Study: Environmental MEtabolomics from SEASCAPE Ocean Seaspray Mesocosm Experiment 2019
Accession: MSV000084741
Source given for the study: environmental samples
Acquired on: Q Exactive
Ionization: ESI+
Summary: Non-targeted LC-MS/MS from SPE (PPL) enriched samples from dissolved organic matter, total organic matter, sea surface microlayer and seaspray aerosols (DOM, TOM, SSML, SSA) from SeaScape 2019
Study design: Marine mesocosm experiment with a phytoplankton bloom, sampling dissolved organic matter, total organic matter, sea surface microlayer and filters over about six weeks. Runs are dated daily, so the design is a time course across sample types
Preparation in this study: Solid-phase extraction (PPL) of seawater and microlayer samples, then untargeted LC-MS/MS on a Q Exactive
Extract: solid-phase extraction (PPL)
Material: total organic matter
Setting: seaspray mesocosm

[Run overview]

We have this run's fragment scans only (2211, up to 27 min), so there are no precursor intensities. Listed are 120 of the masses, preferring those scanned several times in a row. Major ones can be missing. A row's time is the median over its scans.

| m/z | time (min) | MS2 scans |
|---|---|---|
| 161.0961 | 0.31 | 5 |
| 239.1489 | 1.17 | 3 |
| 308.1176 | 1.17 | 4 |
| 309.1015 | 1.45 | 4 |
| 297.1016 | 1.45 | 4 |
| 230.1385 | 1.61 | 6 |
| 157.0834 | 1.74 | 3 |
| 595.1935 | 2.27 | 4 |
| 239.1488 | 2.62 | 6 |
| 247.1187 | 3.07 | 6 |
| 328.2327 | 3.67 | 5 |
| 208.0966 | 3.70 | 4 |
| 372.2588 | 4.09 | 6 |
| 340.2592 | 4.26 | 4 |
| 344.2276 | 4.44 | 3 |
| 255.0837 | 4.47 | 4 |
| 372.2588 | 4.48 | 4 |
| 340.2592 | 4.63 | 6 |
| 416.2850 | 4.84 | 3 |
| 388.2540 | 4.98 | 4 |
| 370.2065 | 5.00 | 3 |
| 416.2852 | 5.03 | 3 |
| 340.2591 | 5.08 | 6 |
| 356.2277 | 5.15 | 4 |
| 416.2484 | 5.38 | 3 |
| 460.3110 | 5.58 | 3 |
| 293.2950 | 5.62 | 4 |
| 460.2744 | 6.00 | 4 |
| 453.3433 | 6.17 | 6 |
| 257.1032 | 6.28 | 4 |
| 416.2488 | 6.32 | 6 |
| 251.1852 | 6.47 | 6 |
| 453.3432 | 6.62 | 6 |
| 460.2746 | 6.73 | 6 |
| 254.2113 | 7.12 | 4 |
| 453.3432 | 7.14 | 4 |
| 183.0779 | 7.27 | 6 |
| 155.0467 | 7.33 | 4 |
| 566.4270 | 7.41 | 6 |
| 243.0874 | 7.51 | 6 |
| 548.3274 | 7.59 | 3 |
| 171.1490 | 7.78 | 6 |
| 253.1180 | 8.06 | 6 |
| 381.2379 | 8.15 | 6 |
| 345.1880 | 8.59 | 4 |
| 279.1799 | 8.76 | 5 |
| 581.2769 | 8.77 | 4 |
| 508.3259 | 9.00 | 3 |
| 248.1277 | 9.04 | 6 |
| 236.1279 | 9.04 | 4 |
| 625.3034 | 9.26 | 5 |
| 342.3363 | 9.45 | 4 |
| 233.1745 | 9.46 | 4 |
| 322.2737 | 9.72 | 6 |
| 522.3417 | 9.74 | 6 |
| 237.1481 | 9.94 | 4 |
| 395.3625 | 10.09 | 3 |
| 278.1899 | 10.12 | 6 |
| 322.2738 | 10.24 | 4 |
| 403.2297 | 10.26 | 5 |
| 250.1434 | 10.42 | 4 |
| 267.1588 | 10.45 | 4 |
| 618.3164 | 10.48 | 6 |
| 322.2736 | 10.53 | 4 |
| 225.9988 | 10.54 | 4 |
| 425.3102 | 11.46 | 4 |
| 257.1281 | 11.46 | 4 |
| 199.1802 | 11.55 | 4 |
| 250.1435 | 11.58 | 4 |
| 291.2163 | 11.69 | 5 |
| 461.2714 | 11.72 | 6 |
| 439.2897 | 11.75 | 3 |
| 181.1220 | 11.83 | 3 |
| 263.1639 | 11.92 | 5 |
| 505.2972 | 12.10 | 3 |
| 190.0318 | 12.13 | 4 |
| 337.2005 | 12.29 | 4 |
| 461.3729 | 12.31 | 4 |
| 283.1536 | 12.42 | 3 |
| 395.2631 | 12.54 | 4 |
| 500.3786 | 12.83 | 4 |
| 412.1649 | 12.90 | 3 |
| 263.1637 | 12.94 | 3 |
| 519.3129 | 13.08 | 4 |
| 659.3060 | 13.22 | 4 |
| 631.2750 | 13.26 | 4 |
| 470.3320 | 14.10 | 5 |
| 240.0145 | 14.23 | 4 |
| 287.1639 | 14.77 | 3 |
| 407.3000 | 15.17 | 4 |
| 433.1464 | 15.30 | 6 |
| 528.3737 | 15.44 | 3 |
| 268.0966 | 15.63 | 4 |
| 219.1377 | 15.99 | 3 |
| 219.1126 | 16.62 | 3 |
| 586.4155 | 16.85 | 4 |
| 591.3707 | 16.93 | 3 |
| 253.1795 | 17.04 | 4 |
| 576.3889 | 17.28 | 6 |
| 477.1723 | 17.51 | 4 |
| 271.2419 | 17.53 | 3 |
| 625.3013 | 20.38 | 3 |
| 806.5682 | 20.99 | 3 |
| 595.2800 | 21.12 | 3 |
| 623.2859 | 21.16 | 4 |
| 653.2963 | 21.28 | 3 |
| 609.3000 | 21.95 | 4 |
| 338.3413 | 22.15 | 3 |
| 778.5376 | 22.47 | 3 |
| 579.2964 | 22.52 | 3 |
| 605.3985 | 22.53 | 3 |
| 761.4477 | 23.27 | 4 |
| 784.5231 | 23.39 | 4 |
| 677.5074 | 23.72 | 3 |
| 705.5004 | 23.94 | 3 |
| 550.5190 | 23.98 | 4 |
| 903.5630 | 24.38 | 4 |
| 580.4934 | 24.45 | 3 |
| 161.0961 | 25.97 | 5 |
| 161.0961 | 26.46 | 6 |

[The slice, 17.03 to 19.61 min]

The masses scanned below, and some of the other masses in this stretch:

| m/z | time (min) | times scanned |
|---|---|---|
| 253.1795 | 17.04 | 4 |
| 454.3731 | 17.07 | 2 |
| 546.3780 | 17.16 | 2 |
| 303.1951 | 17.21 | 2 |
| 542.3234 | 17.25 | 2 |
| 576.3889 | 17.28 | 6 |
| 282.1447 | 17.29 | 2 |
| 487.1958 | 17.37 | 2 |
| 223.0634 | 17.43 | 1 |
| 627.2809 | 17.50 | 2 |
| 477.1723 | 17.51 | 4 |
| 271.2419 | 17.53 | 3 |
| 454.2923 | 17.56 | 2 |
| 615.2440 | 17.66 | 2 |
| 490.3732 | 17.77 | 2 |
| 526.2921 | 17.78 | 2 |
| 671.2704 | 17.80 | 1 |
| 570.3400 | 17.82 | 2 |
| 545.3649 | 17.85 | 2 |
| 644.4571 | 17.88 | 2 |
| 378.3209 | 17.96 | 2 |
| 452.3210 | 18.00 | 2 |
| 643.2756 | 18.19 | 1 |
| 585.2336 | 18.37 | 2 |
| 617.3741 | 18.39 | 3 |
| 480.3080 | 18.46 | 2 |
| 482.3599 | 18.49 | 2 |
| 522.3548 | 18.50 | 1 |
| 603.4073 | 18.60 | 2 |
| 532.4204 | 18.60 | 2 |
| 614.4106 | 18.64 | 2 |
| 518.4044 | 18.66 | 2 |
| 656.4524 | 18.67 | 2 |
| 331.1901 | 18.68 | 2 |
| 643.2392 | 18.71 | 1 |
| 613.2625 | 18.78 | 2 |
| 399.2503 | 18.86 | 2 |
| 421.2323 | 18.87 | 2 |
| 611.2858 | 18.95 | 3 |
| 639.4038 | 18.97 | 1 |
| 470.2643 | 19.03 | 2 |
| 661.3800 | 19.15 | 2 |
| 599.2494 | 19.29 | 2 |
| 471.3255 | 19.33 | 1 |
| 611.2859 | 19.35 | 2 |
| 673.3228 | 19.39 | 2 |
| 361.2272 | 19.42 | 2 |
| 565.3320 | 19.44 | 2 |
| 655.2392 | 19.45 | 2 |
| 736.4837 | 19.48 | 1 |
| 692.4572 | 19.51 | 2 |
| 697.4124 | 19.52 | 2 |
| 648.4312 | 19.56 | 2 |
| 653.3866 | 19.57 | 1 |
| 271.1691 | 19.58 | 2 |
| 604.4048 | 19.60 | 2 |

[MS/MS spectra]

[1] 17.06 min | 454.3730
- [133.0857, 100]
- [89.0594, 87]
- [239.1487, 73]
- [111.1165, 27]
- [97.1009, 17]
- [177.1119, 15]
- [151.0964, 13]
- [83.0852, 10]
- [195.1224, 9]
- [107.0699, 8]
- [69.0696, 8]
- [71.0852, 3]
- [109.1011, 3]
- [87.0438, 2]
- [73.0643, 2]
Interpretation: Tentatively CCCCCCCCCCCOCCOCCOCCOCCOCCOCCO or a related isomer (C23H48O7, [M+NH4]+).
Fragment ions:
- 239.1487 = C10H23O6+
- 195.1224 = C8H19O5+
- 177.1119 = C8H17O4+
- 151.0964 = C6H15O4+
- 133.0857 = C6H13O3+
- 111.1165 = C8H15+
- 107.0699 = C4H11O3+
- 97.1009 = C7H13+
- 89.0594 = C4H9O2+
- 83.0852 = C6H11+
- 69.0696 = C5H9+

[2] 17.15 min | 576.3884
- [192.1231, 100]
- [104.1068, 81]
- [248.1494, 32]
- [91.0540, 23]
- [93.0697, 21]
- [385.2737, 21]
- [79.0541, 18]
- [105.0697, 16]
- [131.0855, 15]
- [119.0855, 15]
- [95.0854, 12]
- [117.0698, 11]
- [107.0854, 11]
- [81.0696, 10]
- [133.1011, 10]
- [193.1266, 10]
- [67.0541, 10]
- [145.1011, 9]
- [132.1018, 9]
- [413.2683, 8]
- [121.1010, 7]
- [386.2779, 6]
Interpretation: Best ion formula, uncertain: C33H54NO7+.
Fragment ions:
- 413.2683 = C26H37O4+
- 385.2737 = C25H37O3+
- 248.1494 = C11H22NO5+
- 192.1231 = C8H18NO4+
- 145.1011 = C11H13+
- 133.1011 = C10H13+
- 132.1018 = C6H14NO2+
- 131.0855 = C10H11+
- 121.1010 = C9H13+
- 119.0855 = C9H11+
- 117.0698 = C9H9+
- 107.0854 = C8H11+
- 105.0697 = C8H9+
- 104.1068 = C5H14NO+
- 95.0854 = C7H11+
- 93.0697 = C7H9+
- 91.0540 = C7H7+
- 81.0696 = C6H9+
- 79.0541 = C6H7+
- 67.0541 = C5H7+

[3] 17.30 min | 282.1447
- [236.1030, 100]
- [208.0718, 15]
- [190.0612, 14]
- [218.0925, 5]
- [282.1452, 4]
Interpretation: [M+H]+ of C13H19N3O4; best candidate, uncertain: CCOC(=O)C(=CNc1cc(C)nn1C)C(=O)OCC.
Fragment ions:
- 282.1452 = C13H20N3O4+ (precursor)
- 236.1030 = C11H14N3O3+ (loss of C2H6O)
- 218.0925 = C11H12N3O2+
- 208.0718 = C9H10N3O3+ (loss of C4H10O)
Ranked candidates for C13H19N3O4 [M+H]+:
- 52% CCOC(=O)C(=CNc1cc(C)nn1C)C(=O)OCC
- 6% CCOC(=O)C(=CNc1ccnn1CC)C(=O)OCC
- 5% CCOC(=O)Nc1cc(NC(=O)OCC)c(C)nc1C
- 37% something else

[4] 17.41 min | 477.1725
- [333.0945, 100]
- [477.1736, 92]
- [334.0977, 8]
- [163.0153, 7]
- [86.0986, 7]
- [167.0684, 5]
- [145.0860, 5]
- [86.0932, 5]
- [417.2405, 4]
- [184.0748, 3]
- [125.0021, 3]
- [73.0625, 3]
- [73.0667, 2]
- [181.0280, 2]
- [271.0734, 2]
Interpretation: Best ion formula, uncertain: C22H30NaO10+. A better scan would help confirm this.
Fragment ions:
- 477.1736 = C22H30NaO10+ (precursor)
- 333.0945 = C15H18NaO7+
- 167.0684 = C7H12NaO3+
- 145.0860 = C7H13O3+

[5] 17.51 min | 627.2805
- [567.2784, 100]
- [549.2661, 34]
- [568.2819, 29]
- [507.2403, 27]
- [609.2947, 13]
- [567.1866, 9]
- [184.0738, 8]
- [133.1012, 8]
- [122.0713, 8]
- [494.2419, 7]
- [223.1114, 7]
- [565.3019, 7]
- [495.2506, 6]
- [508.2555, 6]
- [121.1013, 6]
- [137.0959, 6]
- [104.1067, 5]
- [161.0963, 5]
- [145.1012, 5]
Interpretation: Best ion formula, uncertain: C35H39N4O7+. A better scan would help confirm this.

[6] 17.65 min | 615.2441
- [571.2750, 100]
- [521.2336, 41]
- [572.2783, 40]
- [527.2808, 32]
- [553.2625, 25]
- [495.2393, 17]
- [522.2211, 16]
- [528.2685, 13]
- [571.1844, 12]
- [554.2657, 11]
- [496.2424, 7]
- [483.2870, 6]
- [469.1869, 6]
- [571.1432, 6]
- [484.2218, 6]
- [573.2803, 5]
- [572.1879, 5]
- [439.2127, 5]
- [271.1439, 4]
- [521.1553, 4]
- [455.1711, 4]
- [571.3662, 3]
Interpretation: Composition C33H35N4O8+; not identified further. A better scan would help confirm this. Much of the strong signal is not assigned to this ion.

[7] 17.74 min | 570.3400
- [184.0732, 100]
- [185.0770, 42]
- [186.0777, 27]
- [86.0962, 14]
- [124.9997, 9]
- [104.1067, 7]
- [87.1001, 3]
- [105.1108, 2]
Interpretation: By mass alone: 104.1067 C5H14NO+, 86.0962 C5H12N+.

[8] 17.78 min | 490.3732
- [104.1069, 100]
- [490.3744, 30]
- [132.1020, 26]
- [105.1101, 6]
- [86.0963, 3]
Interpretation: [M+H]+ of C26H51NO7; probably LDGCC 16:0, CCCCCCCCCCCCCCCC(=O)OCC(O)COC(OCC[N+](C)(C)C)C(=O)[O-] or a near isomer.
Fragment ions:
- 490.3744 = C26H52NO7+ (precursor)
- 132.1020 = C6H14NO2+
- 104.1069 = C5H14NO+

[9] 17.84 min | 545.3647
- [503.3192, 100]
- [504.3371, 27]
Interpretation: Likely formula C27H54O9 ([M+Na]+, ion C27H54NaO9+). Likely class: Organooxygen compounds. This ion alone may not settle the call.
Fragment ions:
- 503.3192 = C24H48NaO9+ (loss of C3H6)

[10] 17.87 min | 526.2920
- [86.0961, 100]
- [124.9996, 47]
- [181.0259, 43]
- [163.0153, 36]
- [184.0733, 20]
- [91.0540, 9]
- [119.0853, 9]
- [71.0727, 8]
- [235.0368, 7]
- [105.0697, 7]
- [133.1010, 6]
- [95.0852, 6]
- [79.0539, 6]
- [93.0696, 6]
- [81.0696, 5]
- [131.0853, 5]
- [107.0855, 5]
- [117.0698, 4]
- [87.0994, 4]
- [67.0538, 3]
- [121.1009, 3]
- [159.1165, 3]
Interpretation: Best ion formula, uncertain: C27H45NO7P+.
Fragment ions:
- 235.0368 = C8H12O6P+
- 184.0733 = C5H15NO4P+
- 181.0259 = C5H10O5P+
- 163.0153 = C5H8O4P+
- 133.1010 = C10H13+
- 131.0853 = C10H11+
- 124.9996 = C2H6O4P+
- 119.0853 = C9H11+
- 117.0698 = C9H9+
- 107.0855 = C8H11+
- 105.0697 = C8H9+
- 95.0852 = C7H11+
- 93.0696 = C7H9+
- 91.0540 = C7H7+
- 86.0961 = C5H12N+
- 81.0696 = C6H9+
- 79.0539 = C6H7+

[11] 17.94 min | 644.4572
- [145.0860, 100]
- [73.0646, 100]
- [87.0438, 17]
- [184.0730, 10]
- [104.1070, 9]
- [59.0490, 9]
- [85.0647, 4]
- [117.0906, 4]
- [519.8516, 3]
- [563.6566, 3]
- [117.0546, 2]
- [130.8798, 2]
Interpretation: Likely formula C31H62O12 ([M+NH4]+, ion C31H66NO12+).
Fragment ions:
- 145.0860 = C7H13O3+
- 87.0438 = C4H7O2+
- 85.0647 = C5H9O+
- 73.0646 = C4H9O+
- 59.0490 = C3H7O+

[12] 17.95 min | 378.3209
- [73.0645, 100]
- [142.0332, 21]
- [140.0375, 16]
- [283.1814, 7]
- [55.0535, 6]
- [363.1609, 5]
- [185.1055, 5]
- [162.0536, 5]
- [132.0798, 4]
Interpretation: Composition C20H44NO5+; not identified further. A better scan would help confirm this.
Fragment ions:
- 73.0645 = C4H9O+
- 55.0535 = C4H7+
Ranked candidates:
- 44% 1,6,11,16,21-pentaoxacyclopentacosane, C1CCOCCCCOCCCCOCCCCOCCCCOC1 as [M+NH4]+
- 5% 4-[4-[4-[4-(4-aminobutoxy)butoxy]butoxy]butoxy]butan-1-ol, NCCCCOCCCCOCCCCOCCCCOCCCCO as [M+H]+
- 51% something else

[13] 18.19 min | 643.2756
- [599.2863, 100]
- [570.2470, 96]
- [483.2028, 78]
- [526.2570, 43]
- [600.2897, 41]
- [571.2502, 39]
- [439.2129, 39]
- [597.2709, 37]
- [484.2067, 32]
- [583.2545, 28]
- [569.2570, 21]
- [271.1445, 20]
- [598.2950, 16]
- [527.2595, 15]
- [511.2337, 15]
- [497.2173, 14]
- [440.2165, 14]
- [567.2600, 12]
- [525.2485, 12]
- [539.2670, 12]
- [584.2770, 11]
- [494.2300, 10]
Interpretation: Likely formula C35H38N4O8 ([M+H]+, ion C35H39N4O8+).
Fragment ions:
- 599.2863 = C34H39N4O6+ (loss of CO2)
- 597.2709 = C34H37N4O6+ (loss of CH2O2)
- 583.2545 = C33H35N4O6+ (loss of C2H4O2)
- 570.2470 = C34H36NO7+ (loss of CH3N3O)
- 567.2600 = C33H35N4O5+ (loss of C2H4O3)
- 539.2670 = C34H37NO5+•
- 511.2337 = C30H31N4O4+
- 497.2173 = C29H29N4O4+
- 483.2028 = C28H27N4O4+
- 439.2129 = C27H27N4O2+
- 271.1445 = C16H19N2O2+

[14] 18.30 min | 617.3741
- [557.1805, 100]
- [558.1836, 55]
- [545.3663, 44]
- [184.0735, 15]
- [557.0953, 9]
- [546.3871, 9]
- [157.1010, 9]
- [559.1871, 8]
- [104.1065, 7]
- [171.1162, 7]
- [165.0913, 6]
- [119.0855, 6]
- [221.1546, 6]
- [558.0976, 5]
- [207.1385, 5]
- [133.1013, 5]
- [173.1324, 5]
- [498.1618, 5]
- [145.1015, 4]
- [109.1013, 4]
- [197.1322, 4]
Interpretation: By mass alone: 171.1162 C13H15+, 157.1010 C12H13+, 119.0855 C9H11+, 104.1065 C5H14NO+.

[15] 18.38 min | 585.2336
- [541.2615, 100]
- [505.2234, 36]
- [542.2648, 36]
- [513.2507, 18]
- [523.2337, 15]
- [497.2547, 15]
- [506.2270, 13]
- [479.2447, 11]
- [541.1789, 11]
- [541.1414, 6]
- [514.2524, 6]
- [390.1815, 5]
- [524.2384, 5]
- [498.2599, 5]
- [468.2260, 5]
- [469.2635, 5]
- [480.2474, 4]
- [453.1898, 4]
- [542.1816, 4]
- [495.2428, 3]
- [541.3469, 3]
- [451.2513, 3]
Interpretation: Best ion formula, uncertain: C32H33N4O7+. A better scan would help confirm this. Much of the strong signal is not assigned to this ion.

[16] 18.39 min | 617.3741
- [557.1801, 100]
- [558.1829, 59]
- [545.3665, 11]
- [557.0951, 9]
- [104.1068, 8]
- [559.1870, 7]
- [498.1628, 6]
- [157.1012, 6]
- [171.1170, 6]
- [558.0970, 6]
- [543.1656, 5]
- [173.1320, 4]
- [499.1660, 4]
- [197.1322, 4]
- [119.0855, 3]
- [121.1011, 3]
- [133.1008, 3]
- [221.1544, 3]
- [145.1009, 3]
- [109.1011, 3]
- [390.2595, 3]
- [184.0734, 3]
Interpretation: By mass alone: 171.1170 C13H15+, 157.1012 C12H13+, 104.1068 C5H14NO+.

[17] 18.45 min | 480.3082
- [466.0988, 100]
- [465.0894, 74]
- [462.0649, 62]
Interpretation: Composition C23H47NO7P+; not identified further. A better scan would help confirm this.

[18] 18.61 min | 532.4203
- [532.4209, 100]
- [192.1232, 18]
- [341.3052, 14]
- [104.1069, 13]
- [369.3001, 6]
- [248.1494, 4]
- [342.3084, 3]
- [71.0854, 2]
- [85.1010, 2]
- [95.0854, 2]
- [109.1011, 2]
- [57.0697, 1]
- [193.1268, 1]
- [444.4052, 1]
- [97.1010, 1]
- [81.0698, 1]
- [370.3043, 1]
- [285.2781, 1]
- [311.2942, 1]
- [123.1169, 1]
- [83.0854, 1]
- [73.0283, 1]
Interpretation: Best ion formula, uncertain: C29H58NO7+. This spectrum alone may not be enough to confirm it.
Fragment ions:
- 532.4209 = C29H58NO7+ (precursor)
- 444.4052 = C26H54NO4+ (loss of C3H4O3)
- 369.3001 = C22H41O4+
- 341.3052 = C21H41O3+
- 311.2942 = C20H39O2+
- 285.2781 = C18H37O2+
- 248.1494 = C11H22NO5+
- 192.1232 = C8H18NO4+
- 123.1169 = C9H15+
- 109.1011 = C8H13+
- 97.1010 = C7H13+
- 95.0854 = C7H11+
- 85.1010 = C6H13+
- 83.0854 = C6H11+
- 81.0698 = C6H9+
- 73.0283 = C3H5O2+
- 71.0854 = C5H11+
- 57.0697 = C4H9+

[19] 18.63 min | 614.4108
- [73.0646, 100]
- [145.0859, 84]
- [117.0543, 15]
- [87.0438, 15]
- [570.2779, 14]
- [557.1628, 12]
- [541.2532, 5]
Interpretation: Likely formula C29H56O12 ([M+NH4]+, ion C29H60NO12+).
Fragment ions:
- 145.0859 = C7H13O3+
- 117.0543 = C5H9O3+
- 87.0438 = C4H7O2+
- 73.0646 = C4H9O+

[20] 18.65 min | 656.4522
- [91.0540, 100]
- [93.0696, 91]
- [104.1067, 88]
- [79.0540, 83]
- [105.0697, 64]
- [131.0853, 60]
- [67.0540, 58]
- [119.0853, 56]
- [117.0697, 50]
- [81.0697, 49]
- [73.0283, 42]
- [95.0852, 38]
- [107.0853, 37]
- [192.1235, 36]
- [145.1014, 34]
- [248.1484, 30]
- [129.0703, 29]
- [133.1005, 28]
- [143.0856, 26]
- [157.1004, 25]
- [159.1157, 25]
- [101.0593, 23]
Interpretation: Formula candidates: C39H62NO7+ 0.62. If right, neutral C39H61NO7, [M+H]+. Assuming C39H62NO7+: fragments: 248.1484 C11H22NO5+, 192.1235 C8H18NO4+, 159.1157 C12H15+, 157.1004 C12H13+, 145.1014 C11H13+, 143.0856 C11H11+, 133.1005 C10H13+, 131.0853 C10H11+, 129.0703 C10H9+, 119.0853 C9H11+, 117.0697 C9H9+, 107.0853 C8H11+, 105.0697 C8H9+, 104.1067 C5H14NO+, 101.0593 C5H9O2+, 95.0852 C7H11+, 93.0696 C7H9+, 91.0540 C7H7+, 81.0697 C6H9+, 79.0540 C6H7+, 73.0283 C3H5O2+, 67.0540 C5H7+.

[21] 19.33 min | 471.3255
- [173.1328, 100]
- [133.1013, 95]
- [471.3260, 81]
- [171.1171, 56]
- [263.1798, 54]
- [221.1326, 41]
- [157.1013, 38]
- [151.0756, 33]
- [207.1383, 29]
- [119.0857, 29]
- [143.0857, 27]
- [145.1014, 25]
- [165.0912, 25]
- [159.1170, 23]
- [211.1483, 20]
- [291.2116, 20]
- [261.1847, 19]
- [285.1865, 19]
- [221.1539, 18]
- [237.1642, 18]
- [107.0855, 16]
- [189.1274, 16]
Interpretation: Formula candidates: C33H43O2+ 0.83. Assuming C33H43O2+: fragment formulas: 263.1798 C20H23+, 261.1847 C17H25O2+, 237.1642 C18H21+, 221.1539 C14H21O2+, 221.1326 C17H17+, 211.1483 C16H19+, 207.1383 C13H19O2+, 189.1274 C13H17O+, 173.1328 C13H17+, 171.1171 C13H15+, 165.0912 C10H13O2+, 159.1170 C12H15+, 157.1013 C12H13+, 151.0756 C9H11O2+, 145.1014 C11H13+, 143.0857 C11H11+, 133.1013 C10H13+, 119.0857 C9H11+, 107.0855 C8H11+.

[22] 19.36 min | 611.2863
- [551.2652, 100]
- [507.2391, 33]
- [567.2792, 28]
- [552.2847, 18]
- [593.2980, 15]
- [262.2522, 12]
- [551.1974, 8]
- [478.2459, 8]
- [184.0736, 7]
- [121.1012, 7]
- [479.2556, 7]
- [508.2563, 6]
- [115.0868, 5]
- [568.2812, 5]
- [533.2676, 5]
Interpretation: Best ion formula, uncertain: C35H39N4O6+.
Fragment ions:
- 552.2847 = C34H38N3O4+ (loss of CHNO2)
- 551.2652 = C33H35N4O4+ (loss of C2H4O2)
- 507.2391 = C31H31N4O3+
- 121.1012 = C9H13+
- 115.0868 = C5H11N2O+

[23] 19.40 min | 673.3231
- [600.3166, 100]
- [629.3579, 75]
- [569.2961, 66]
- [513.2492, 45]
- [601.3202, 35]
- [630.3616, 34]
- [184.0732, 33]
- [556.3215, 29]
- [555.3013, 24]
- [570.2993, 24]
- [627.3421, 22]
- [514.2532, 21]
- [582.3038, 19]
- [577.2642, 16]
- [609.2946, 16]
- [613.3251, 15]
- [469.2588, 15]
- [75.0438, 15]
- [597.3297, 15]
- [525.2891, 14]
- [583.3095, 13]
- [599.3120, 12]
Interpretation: By mass alone: 75.0438 C3H7O2+.

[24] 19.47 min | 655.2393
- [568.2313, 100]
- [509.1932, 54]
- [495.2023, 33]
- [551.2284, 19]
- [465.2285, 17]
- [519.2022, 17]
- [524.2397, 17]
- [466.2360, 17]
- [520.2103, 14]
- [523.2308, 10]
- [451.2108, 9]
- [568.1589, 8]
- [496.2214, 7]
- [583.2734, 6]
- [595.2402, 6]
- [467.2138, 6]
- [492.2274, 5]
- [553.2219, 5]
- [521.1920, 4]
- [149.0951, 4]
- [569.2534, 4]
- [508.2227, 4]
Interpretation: Formula candidates: C35H35N4O9+ 0.15.

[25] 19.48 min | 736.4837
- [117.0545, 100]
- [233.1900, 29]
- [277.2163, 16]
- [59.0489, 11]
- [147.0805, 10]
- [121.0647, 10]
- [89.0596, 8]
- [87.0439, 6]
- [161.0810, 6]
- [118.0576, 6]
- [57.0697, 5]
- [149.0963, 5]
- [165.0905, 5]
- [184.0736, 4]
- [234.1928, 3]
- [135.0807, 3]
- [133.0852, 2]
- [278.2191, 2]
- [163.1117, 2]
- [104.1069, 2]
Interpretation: Likely formula C37H66O13 ([M+NH4]+, ion C37H70NO13+).
Fragment ions:
- 277.2163 = C18H29O2+
- 233.1900 = C16H25O+
- 165.0905 = C10H13O2+
- 161.0810 = C7H13O4+
- 149.0963 = C10H13O+
- 147.0805 = C10H11O+
- 121.0647 = C8H9O+
- 117.0545 = C5H9O3+
- 89.0596 = C4H9O2+
- 87.0439 = C4H7O2+
- 59.0489 = C3H7O+
- 57.0697 = C4H9+
Ranked candidates for C37H66O13 [M+NH4]+:
- 21% CCCCCCCCc1ccc(OCCOCCOCCOCCOCCOCCOCCOCCOCCOCCOCC(=O)OC)cc1
- 7% COC(=O)COCCOCCOCCOCCOCCOCCOCCOCCOCCOCCOc1ccc(C(C)(C)CC(C)(C)C)cc1 (in silico)
- 72% something else

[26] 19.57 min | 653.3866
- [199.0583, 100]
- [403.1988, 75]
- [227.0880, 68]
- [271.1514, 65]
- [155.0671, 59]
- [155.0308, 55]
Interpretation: Likely formula C33H58O11 ([M+Na]+, ion C33H58NaO11+). This ion alone may not settle the call.
Fragment ions:
- 271.1514 = C12H24NaO5+
- 227.0880 = C9H16NaO5+
- 199.0583 = C7H12NaO5+
- 155.0671 = C6H12NaO3+
- 155.0308 = C5H8NaO4+

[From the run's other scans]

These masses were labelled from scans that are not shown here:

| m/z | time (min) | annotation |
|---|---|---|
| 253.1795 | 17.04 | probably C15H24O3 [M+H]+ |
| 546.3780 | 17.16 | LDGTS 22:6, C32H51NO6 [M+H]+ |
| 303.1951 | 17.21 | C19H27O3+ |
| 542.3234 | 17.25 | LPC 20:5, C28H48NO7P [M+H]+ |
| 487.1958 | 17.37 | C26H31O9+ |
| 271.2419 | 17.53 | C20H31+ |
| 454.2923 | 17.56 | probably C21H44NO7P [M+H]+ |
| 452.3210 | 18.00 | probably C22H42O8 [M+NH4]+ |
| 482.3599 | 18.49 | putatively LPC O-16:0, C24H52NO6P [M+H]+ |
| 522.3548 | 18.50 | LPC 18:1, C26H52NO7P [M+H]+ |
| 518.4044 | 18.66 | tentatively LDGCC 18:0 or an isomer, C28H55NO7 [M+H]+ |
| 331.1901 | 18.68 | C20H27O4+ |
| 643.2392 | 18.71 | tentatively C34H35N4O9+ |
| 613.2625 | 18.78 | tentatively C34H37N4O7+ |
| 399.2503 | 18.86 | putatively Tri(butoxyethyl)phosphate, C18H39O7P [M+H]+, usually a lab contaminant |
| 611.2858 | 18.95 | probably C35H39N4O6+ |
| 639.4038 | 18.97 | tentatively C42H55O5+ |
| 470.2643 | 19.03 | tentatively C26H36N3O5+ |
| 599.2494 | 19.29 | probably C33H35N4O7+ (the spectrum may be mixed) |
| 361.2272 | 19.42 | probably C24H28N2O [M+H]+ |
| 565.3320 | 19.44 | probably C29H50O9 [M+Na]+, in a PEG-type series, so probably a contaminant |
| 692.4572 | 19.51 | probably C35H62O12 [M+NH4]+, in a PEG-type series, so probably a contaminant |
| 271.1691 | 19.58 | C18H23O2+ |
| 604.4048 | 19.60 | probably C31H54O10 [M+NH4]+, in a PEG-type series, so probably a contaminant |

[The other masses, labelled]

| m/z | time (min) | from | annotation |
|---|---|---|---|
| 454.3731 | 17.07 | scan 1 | tentatively CCCCCCCCCCCOCCOCCOCCOCCOCCOCCO or an isomer, C23H48O7 [M+NH4]+, usually a lab contaminant |
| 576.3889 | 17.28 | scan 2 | tentatively C33H54NO7+ |
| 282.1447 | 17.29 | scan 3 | tentatively CCOC(=O)C(=CNc1cc(C)nn1C)C(=O)OCC, C13H19N3O4 [M+H]+ |
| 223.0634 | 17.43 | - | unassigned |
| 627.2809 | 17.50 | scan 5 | tentatively C35H39N4O7+ |
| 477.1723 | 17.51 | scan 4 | tentatively C22H30NaO10+ |
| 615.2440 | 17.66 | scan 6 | probably C33H35N4O8+ (the spectrum may be mixed) |
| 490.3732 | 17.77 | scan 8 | likely LDGCC 16:0 or an isomer, C26H51NO7 [M+H]+ |
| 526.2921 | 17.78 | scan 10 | tentatively C27H45NO7P+ |
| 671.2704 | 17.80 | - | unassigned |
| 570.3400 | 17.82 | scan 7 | unassigned |
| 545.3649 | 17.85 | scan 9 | probably C27H54O9 [M+Na]+ |
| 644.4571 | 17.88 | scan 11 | probably C31H62O12 [M+NH4]+ |
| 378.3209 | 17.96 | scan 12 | probably C20H44NO5+ |
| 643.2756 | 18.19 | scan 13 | probably C35H38N4O8 [M+H]+ |
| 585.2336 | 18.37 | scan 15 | tentatively C32H33N4O7+ (the spectrum may be mixed) |
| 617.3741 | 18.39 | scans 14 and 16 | unassigned |
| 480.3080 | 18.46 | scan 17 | probably C23H47NO7P+ |
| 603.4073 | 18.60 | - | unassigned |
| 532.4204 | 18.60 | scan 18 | tentatively C29H58NO7+ |
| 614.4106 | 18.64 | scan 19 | probably C29H56O12 [M+NH4]+ |
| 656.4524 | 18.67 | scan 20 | unassigned |
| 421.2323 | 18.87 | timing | probably [M+Na]+ of the molecule that gives 399.2503 (putatively Tri(butoxyethyl)phosphate), usually a lab contaminant |
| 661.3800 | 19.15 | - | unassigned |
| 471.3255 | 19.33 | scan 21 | unassigned |
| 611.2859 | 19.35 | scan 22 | tentatively C35H39N4O6+ |
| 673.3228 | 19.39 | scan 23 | unassigned |
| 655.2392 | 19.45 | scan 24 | unassigned |
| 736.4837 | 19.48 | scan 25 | probably C37H66O13 [M+NH4]+, in a PEG-type series, so probably a contaminant |
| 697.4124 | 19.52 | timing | probably [M+Na]+ of the molecule that gives 692.4572 (C35H62O12), in a PEG-type series, so probably a contaminant |
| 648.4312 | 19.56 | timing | probably [M+NH4]+ of the molecule that gives 653.3866 (C33H58O11), in a PEG-type series, so probably a contaminant |
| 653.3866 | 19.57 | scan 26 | probably C33H58O11 [M+Na]+, in a PEG-type series, so probably a contaminant |

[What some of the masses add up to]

- At 18.86 min, 2 masses probably come from one molecule, putatively Tri(butoxyethyl)phosphate (C18H39O7P), usually a lab contaminant: 399.2503 [M+H]+ and 421.2323 [M+Na]+.
- At 19.51 min, 2 masses probably come from one molecule, C35H62O12, in a PEG-type series, so probably a contaminant: 692.4572 [M+NH4]+ and 697.4124 [M+Na]+.
- At 19.57 min, 2 masses probably come from one molecule, C33H58O11, in a PEG-type series, so probably a contaminant: 653.3866 [M+Na]+ and 648.4312 [M+NH4]+.